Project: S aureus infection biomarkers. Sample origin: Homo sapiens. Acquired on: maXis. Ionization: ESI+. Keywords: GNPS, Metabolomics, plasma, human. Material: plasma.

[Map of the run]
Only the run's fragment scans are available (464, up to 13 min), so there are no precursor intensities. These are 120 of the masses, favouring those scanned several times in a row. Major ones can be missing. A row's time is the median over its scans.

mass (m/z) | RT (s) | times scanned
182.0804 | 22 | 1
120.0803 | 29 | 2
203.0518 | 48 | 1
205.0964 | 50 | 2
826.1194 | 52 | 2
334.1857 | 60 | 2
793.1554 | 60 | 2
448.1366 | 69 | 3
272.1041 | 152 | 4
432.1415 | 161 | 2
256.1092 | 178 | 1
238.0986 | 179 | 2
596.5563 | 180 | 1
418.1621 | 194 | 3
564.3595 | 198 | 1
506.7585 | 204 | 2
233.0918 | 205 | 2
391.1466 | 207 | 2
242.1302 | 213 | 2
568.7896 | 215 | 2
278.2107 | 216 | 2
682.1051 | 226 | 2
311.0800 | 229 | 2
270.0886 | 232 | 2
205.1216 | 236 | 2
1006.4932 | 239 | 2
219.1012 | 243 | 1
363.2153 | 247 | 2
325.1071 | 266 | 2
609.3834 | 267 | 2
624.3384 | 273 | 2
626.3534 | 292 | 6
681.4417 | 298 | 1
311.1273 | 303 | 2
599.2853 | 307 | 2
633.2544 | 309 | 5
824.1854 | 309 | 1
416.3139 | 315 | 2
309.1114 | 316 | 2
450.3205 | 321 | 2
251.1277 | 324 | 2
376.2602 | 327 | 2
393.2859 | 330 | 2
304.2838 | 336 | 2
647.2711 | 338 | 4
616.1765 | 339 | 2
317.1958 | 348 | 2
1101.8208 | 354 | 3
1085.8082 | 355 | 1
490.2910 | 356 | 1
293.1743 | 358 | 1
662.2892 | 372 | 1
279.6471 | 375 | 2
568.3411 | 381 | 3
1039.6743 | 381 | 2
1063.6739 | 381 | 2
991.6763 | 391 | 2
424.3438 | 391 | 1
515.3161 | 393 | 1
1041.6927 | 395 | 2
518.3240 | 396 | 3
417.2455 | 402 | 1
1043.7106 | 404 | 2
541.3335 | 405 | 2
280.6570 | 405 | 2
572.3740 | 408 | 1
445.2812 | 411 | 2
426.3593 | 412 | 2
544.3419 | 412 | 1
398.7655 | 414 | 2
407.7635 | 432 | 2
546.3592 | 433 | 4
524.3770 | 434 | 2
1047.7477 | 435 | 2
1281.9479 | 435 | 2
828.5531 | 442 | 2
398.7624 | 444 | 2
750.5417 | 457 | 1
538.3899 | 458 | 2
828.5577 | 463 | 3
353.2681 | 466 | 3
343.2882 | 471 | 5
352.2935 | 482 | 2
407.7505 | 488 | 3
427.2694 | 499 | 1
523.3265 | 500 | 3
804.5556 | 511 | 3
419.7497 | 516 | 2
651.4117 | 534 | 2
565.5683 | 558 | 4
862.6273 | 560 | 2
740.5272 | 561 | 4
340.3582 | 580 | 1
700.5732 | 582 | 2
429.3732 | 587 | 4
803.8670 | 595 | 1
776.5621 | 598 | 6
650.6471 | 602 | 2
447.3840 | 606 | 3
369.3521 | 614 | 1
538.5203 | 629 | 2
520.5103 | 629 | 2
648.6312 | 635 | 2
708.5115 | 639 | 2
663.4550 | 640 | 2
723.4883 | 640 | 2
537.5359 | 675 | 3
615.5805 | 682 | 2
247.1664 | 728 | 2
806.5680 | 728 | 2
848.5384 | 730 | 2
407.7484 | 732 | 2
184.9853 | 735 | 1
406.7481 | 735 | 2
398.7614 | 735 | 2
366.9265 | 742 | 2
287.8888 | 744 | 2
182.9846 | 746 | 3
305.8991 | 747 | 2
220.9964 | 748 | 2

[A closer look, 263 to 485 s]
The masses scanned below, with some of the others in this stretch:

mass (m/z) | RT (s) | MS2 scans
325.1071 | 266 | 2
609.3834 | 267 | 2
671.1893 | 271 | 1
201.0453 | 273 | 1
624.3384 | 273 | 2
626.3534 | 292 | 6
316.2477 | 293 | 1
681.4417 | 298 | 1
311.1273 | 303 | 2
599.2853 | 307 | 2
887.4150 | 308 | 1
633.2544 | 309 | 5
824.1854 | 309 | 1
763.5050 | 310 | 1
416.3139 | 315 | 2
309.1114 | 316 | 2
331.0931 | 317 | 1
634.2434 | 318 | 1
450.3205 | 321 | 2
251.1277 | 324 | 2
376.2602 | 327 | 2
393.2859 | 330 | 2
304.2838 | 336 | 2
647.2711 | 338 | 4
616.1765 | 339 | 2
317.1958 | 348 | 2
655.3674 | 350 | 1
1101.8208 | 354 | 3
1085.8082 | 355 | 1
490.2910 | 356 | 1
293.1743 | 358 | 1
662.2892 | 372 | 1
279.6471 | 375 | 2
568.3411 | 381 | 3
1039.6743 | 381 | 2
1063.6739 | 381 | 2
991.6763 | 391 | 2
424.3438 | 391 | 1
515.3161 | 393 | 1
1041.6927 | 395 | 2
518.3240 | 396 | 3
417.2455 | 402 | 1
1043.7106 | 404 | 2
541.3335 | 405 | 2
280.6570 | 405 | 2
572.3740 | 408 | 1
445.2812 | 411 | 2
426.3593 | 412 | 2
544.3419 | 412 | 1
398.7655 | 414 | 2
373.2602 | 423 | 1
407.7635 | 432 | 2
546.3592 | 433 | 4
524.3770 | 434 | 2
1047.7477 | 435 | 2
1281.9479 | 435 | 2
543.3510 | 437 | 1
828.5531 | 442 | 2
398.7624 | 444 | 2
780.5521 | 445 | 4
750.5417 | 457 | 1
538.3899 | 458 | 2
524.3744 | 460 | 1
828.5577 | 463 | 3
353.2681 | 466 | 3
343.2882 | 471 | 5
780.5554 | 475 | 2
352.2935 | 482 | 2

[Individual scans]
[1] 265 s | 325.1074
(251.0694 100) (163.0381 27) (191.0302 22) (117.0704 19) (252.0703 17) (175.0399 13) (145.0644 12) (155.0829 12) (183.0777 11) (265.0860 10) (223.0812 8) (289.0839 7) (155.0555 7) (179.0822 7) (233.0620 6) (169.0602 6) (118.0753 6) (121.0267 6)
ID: Likely formula C19H16O5 ([M+H]+, ion C19H17O5+). Estimated probability 0.96.
Peak formulas, by exact mass: 289.0839: C19H13O3+; 265.0860: C17H13O3+; 251.0694: C16H11O3+; 233.0620: C16H9O2+; 175.0399: C10H7O3+; 163.0381: C9H7O3+; 145.0644: C10H9O+; 121.0267: C7H5O2+; 117.0704: C9H9+

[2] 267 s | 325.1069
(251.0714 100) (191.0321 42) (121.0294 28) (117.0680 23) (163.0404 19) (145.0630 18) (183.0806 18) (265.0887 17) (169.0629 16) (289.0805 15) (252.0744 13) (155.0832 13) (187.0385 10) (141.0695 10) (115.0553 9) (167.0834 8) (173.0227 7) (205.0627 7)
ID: Likely formula C19H16O5 ([M+H]+, ion C19H17O5+). Estimated probability 0.96.
Peak formulas, by exact mass: 251.0714: C16H11O3+; 205.0627: C15H9O+; 191.0321: C10H7O4+; 187.0385: C11H7O3+; 183.0806: C13H11O+; 169.0629: C12H9O+; 167.0834: C13H11+; 163.0404: C9H7O3+; 145.0630: C10H9O+; 141.0695: C11H9+; 121.0294: C7H5O2+; 117.0680: C9H9+; 115.0553: C9H7+

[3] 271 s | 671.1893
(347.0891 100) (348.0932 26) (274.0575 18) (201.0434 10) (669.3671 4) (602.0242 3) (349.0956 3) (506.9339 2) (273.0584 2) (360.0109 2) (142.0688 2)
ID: Best ion formula, uncertain: C38H32NaO10+. Another ion of the same compound would help confirm this. Estimated probability 0.72.

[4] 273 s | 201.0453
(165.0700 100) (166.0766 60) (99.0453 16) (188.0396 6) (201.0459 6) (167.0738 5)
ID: The ion is C13H10Cl+. Estimated probability 0.99.
Peak formulas, by exact mass: 201.0459: precursor; 165.0700: C13H9+
Candidates for C13H11ClO [M+H-H2O]+, with the chance of each: 4-Chlorobenzhydrol, OC(c1ccccc1)c1ccc(Cl)cc1, p=41%; (2-chlorophenyl)(phenyl)methanol, OC(c1ccccc1)c1ccccc1Cl, p=22%; none of these, p=37%

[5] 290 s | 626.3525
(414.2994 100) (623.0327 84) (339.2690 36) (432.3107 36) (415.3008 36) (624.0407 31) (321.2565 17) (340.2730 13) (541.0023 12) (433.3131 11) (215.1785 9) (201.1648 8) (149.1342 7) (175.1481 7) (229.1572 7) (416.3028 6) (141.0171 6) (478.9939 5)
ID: Likely formula C32H51NO11 ([M+H]+, ion C32H52NO11+). Estimated probability 0.96. Likely class: Steroids and steroid derivatives.
Peak formulas, by exact mass: 432.3107: C26H42NO4+; 414.2994: C26H40NO3+; 339.2690: C24H35O+; 321.2565: C24H33+; 229.1572: C16H21O+; 215.1785: C16H23+; 201.1648: C15H21+; 175.1481: C13H19+; 141.0171: C6H5O4+
Candidates for C32H51NO11 [M+H]+, with the chance of each: Glycochenodeoxycholic acid 3-glucuronide, CC(CCC(=O)NCC(=O)O)C1CCC2C3C(O)CC4CC(OC5OC(C(=O)O)C(O)C(O)C5O)CCC4(C)C3CCC12C, p=23%; CC(CCC(=O)NCC(=O)O)C1CCC2C3CCC4CC(OC5OC(C(=O)O)C(O)C(O)C5O)CCC4(C)C3CC(O)C12C (in silico), p=8%; none of these, p=69%

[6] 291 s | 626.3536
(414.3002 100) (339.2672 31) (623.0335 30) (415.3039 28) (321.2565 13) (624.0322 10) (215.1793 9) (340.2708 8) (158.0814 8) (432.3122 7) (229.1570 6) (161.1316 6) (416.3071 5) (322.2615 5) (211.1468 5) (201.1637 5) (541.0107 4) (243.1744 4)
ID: Likely formula C32H51NO11 ([M+H]+, ion C32H52NO11+). Estimated probability 0.95. Likely class: Steroids and steroid derivatives.
Peak formulas, by exact mass: 432.3122: C26H42NO4+; 414.3002: C26H40NO3+; 339.2672: C24H35O+; 321.2565: C24H33+; 229.1570: C16H21O+; 215.1793: C16H23+; 211.1468: C16H19+; 201.1637: C15H21+; 161.1316: C12H17+; 158.0814: C7H12NO3+
Candidates for C32H51NO11 [M+H]+, with the chance of each: Glycochenodeoxycholic acid 3-glucuronide, CC(CCC(=O)NCC(=O)O)C1CCC2C3C(O)CC4CC(OC5OC(C(=O)O)C(O)C(O)C5O)CCC4(C)C3CCC12C, p=23%; CC(CCC(=O)NCC(=O)O)C1CCC2C3CCC4CC(OC5OC(C(=O)O)C(O)C(O)C5O)CCC4(C)C3CC(O)C12C (in silico), p=13%; none of these, p=64%

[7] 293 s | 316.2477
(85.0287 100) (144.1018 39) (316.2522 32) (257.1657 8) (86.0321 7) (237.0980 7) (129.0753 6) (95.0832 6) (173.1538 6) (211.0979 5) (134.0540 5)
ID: The ion is C17H34NO4+. Estimated probability 1.00. Likely class: Fatty Acyls.
Peak formulas, by exact mass: 173.1538: C10H21O2+; 144.1018: C7H14NO2+; 85.0287: C4H5O2+

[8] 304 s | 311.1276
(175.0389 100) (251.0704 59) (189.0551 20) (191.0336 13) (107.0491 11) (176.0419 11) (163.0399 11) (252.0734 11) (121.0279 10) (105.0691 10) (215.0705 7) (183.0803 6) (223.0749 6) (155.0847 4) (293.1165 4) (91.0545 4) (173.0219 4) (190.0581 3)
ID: The ion is C19H19O4+. Estimated probability 1.00. Likely class: Coumarins and derivatives.
Peak formulas, by exact mass: 293.1165: C19H17O3+; 251.0704: C16H11O3+; 223.0749: C15H11O2+; 215.0705: C13H11O3+; 191.0336: C10H7O4+; 189.0551: C11H9O3+; 183.0803: C13H11O+; 175.0389: C10H7O3+; 163.0399: C9H7O3+; 155.0847: C12H11+; 121.0279: C7H5O2+; 107.0491: C7H7O+; 105.0691: C8H9+

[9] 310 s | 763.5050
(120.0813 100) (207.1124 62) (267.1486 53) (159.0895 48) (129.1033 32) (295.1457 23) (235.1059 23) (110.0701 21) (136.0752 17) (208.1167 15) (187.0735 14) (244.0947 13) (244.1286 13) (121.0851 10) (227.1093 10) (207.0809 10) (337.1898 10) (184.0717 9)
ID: No annotation.

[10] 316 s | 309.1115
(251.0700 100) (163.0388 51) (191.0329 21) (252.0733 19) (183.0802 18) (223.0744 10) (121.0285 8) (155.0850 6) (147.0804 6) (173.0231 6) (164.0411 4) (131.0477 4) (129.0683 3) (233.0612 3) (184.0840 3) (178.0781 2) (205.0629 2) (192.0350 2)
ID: The ion is C19H17O4+. Estimated probability 1.00.
Peak formulas, by exact mass: 251.0700: C16H11O3+; 223.0744: C15H11O2+; 191.0329: C10H7O4+; 183.0802: C13H11O+; 163.0388: C9H7O3+; 155.0850: C12H11+; 147.0804: C10H11O+; 121.0285: C7H5O2+

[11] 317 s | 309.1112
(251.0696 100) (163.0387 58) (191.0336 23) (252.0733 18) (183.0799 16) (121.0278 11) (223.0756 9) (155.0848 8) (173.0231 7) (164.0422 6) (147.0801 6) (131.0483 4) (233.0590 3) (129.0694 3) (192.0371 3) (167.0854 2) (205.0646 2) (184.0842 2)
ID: The ion is C19H17O4+. Estimated probability 1.00.
Peak formulas, by exact mass: 251.0696: C16H11O3+; 223.0756: C15H11O2+; 191.0336: C10H7O4+; 183.0799: C13H11O+; 163.0387: C9H7O3+; 155.0848: C12H11+; 147.0801: C10H11O+; 121.0278: C7H5O2+

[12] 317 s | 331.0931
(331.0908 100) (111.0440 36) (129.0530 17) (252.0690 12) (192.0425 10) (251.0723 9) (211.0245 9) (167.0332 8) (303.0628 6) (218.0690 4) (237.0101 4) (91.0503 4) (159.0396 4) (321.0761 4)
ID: Likely formula C19H16O4 ([M+Na]+, ion C19H16NaO4+). Another ion of the same compound would help confirm this. Estimated probability 0.93.
Peak formulas, by exact mass: 331.0908: precursor; 303.0628: C17H12NaO4+; 251.0723: C16H11O3+; 159.0396: C8H8NaO2+; 111.0440: C6H7O2+

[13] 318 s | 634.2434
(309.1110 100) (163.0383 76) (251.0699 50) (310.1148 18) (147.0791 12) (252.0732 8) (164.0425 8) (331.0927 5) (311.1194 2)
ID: Likely formula C19H16O4 ([2M+NH4]+, ion C38H36NO8+). Another ion of the same compound would help confirm this. Estimated probability 0.93.
Peak formulas, by exact mass: 331.0927: C21H15O4+; 309.1110: C19H17O4+; 251.0699: C16H11O3+; 163.0383: C9H7O3+; 147.0791: C10H11O+

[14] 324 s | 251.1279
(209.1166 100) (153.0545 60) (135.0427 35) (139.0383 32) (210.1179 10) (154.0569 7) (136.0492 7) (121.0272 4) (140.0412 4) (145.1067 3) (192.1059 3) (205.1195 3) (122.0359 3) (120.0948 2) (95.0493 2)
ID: Likely formula C14H18O4 ([M+H]+, ion C14H19O4+). Estimated probability 0.79.
Peak formulas, by exact mass: 209.1166: C12H17O3+; 153.0545: C8H9O3+; 139.0383: C7H7O3+; 135.0427: C8H7O2+; 121.0272: C7H5O2+

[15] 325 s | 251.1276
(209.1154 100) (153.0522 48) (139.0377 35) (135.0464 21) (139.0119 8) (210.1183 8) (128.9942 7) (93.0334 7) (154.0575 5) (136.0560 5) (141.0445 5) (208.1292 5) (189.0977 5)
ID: The ion is C14H19O4+. Another ion of the same compound would help confirm this. Estimated probability 0.91.
Peak formulas, by exact mass: 209.1154: C12H17O3+; 139.0377: C7H7O3+; 93.0334: C6H5O+

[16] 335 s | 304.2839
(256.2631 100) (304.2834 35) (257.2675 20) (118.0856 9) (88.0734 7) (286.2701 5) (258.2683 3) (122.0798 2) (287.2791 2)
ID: Tentatively N,N-bis(2-hydroxyethyl)tridecan-1-amine oxide, CCCCCCCCCCCCC[N+]([O-])(CCO)CCO or a related isomer (C17H37NO3, [M+H]+). Estimated probability 0.68.
Peak formulas, by exact mass: 304.2834: precursor; 256.2631: C16H34NO+; 118.0856: C5H12NO2+

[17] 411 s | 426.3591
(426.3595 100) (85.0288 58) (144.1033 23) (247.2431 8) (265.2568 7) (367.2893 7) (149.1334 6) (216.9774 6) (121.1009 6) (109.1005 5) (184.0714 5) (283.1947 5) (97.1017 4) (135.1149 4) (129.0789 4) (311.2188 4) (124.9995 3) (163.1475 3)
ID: The ion is C25H48NO4+. Estimated probability 0.96.
Peak formulas, by exact mass: 426.3595: precursor; 311.2188: C18H31O4+; 247.2431: C18H31+; 163.1475: C12H19+; 149.1334: C11H17+; 144.1033: C7H14NO2+; 135.1149: C10H15+; 121.1009: C9H13+; 109.1005: C8H13+; 97.1017: C7H13+; 85.0288: C4H5O2+

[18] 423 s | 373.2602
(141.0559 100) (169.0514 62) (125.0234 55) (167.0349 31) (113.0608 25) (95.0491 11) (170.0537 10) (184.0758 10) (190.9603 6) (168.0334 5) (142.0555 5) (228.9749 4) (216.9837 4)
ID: Likely formula C20H36O6 ([M+H]+, ion C20H37O6+). Estimated probability 0.95.
Peak formulas, by exact mass: 167.0349: C8H7O4+; 141.0559: C7H9O3+; 125.0234: C6H5O3+; 113.0608: C6H9O2+; 95.0491: C6H7O+

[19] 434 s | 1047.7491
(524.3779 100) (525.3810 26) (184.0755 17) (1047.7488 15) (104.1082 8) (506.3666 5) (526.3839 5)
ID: The ion is C52H109N2O14P2+. Much of the strong signal is not assigned to this ion.

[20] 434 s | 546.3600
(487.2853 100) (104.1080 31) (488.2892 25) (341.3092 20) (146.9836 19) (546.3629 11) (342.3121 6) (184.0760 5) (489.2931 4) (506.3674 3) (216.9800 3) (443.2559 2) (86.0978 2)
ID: Tentatively the lipid LPC 18:0 (C26H54NO7P, [M+Na]+).

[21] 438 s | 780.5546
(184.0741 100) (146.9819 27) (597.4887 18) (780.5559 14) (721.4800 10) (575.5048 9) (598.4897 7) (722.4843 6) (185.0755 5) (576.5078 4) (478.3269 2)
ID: Best ion formula, uncertain: C42H80NNaO8P+. Estimated probability 0.62. Likely class: Glycerophospholipids.
Peak formulas, by exact mass: 780.5559: precursor; 721.4800: C39H71NaO8P+; 146.9819: C2H5NaO4P+

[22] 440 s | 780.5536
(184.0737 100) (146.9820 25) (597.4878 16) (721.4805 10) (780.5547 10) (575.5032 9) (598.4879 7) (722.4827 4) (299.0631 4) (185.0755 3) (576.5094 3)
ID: Best ion formula, uncertain: C42H80NNaO8P+. Estimated probability 0.62.
Peak formulas, by exact mass: 780.5547: precursor; 721.4805: C39H71NaO8P+

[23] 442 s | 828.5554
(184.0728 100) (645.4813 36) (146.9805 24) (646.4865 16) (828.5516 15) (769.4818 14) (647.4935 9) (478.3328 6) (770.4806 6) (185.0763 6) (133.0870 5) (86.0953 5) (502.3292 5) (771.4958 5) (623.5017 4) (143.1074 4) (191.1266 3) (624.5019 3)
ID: Best ion formula, uncertain: C46H80NNaO8P+. Estimated probability 0.89. Likely class: Glycerophospholipids.
Peak formulas, by exact mass: 828.5516: precursor; 771.4958: C43H73NaO8P+; 769.4818: C43H71NaO8P+; 146.9805: C2H5NaO4P+; 143.1074: C8H15O2+; 86.0953: C5H12N+

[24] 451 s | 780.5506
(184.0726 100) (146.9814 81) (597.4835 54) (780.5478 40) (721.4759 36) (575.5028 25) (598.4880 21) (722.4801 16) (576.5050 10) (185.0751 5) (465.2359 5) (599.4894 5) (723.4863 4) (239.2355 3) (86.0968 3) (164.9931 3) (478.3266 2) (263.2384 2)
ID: Best ion formula, uncertain: C42H80NNaO8P+. Estimated probability 0.62.
Peak formulas, by exact mass: 780.5478: precursor; 721.4759: C39H71NaO8P+; 465.2359: C23H39NaO6P+; 146.9814: C2H5NaO4P+

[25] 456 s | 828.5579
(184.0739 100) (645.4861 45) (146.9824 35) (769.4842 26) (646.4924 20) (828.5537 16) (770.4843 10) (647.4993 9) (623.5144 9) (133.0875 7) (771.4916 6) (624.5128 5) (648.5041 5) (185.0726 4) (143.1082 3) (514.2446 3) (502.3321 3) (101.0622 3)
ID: Best ion formula, uncertain: C46H80NNaO8P+. Estimated probability 0.89.
Peak formulas, by exact mass: 828.5537: precursor; 769.4842: C43H71NaO8P+

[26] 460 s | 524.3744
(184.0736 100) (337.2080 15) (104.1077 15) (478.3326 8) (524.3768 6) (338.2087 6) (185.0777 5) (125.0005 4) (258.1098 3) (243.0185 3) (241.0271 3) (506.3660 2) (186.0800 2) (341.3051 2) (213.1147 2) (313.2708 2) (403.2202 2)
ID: The ion is C26H55NO7P+. Estimated probability 1.00.
Peak formulas, by exact mass: 478.3326: C24H49NO6P+; 125.0005: C2H6O4P+; 104.1077: C5H14NO+

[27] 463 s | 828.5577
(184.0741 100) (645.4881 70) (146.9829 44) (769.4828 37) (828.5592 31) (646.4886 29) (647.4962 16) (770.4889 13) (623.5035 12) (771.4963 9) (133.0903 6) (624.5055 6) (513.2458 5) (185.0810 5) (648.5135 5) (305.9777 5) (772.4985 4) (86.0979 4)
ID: Best ion formula, uncertain: C46H80NNaO8P+. Estimated probability 0.89. Likely class: Glycerophospholipids.
Peak formulas, by exact mass: 828.5592: precursor; 771.4963: C43H73NaO8P+; 769.4828: C43H71NaO8P+; 185.0810: C9H13O4+

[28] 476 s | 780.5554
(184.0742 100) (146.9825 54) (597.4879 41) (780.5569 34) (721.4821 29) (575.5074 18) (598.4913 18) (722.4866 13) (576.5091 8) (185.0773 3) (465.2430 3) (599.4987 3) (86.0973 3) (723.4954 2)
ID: Tentatively the lipid PC 36:5 (C44H78NO8P, [M+H]+). Estimated probability 0.58.
Peak formulas, by exact mass: 780.5569: precursor; 721.4821: C41H70O8P+; 575.5074: C37H67O4+; 146.9825: C4H4O4P+

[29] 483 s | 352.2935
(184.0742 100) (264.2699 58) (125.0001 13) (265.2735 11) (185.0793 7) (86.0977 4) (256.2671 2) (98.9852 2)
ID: Formula candidates: C20H38N3O2+ 0.11.

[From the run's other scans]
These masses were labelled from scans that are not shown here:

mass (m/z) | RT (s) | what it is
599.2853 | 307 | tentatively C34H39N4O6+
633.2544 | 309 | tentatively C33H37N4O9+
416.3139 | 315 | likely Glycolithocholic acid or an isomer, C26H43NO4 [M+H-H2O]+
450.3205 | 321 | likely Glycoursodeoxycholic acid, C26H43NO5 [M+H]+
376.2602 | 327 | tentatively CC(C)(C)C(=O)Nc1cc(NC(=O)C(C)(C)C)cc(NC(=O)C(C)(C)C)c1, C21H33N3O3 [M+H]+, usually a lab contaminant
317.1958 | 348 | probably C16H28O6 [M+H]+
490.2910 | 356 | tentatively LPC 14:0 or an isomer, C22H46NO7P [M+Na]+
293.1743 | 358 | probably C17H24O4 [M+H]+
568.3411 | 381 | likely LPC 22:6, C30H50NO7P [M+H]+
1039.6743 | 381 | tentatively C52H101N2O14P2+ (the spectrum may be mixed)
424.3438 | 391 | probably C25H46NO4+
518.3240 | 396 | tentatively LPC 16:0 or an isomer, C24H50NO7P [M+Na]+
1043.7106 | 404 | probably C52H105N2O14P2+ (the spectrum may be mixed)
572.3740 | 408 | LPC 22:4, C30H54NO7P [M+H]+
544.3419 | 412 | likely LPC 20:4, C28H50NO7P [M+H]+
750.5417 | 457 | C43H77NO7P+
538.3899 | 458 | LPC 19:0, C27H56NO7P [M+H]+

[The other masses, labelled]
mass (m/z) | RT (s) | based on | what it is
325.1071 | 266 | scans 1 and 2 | probably C19H16O5 [M+H]+
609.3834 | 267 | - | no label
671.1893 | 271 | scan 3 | tentatively C38H32NaO10+
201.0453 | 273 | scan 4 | C13H10Cl+
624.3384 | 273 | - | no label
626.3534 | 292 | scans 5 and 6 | probably C32H51NO11 [M+H]+
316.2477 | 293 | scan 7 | C17H34NO4+
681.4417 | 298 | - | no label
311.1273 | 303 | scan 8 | C19H19O4+
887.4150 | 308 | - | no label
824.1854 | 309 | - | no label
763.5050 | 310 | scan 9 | no label
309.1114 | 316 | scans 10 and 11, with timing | probably [M+H]+ of the molecule that gives 331.0931 (C19H16O4)
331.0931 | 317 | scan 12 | probably C19H16O4 [M+Na]+
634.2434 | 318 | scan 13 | probably C19H16O4 [2M+NH4]+
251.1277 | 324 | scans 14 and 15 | probably C14H18O4 [M+H]+
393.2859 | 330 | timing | probably [M+NH4]+ of the molecule that gives 376.2602 (C21H33N3O3), usually a lab contaminant
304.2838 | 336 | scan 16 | tentatively N,N-bis(2-hydroxyethyl)tridecan-1-amine oxide or an isomer, C17H37NO3 [M+H]+, usually a lab contaminant
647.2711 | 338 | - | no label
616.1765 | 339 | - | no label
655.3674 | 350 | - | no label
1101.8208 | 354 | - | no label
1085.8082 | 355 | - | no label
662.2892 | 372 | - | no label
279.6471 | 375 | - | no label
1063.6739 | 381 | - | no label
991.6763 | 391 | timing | probably [2M+H]+ of the molecule that gives 518.3240 (tentatively LPC 16:0 or an isomer)
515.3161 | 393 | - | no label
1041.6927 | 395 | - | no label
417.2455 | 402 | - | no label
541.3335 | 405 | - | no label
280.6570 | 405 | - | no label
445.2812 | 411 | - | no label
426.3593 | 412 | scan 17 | C25H48NO4+
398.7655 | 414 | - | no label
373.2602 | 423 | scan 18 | probably C20H36O6 [M+H]+
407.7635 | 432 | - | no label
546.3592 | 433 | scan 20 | tentatively LPC 18:0, C26H54NO7P [M+Na]+
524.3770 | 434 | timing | probably [M+H]+ of the molecule that gives 546.3592 (tentatively LPC 18:0)
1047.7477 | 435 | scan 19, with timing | probably [2M+H]+ of the molecule that gives 546.3592 (tentatively LPC 18:0)
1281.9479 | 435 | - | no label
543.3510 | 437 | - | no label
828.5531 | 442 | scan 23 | tentatively C46H80NNaO8P+
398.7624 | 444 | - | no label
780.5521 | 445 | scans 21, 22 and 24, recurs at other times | tentatively C42H80NNaO8P+ (perhaps background, or a peak's tail)
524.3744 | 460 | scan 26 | C26H55NO7P+
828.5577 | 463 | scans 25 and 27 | tentatively C46H80NNaO8P+
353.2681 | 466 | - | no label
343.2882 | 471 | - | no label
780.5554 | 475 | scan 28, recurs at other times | tentatively PC 36:5, C44H78NO8P [M+H]+ (perhaps background, or a peak's tail)
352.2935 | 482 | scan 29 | no label

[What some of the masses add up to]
- At 317 s, 2 masses probably come from one molecule, C19H16O4: 331.0931 [M+Na]+ and 309.1114 [M+H]+.
- At 327 s, 2 masses probably come from one molecule, tentatively CC(C)(C)C(=O)Nc1cc(NC(=O)C(C)(C)C)cc(NC(=O)C(C)(C)C)c1 (C21H33N3O3), usually a lab contaminant: 376.2602 [M+H]+ and 393.2859 [M+NH4]+.
- At 396 s, 2 masses probably come from one molecule, tentatively LPC 16:0 or an isomer (C24H50NO7P): 518.3240 [M+Na]+ and 991.6763 [2M+H]+.
- At 433 s, 3 masses probably come from one molecule, tentatively LPC 18:0 (C26H54NO7P): 546.3592 [M+Na]+, 524.3770 [M+H]+ and 1047.7477 [2M+H]+.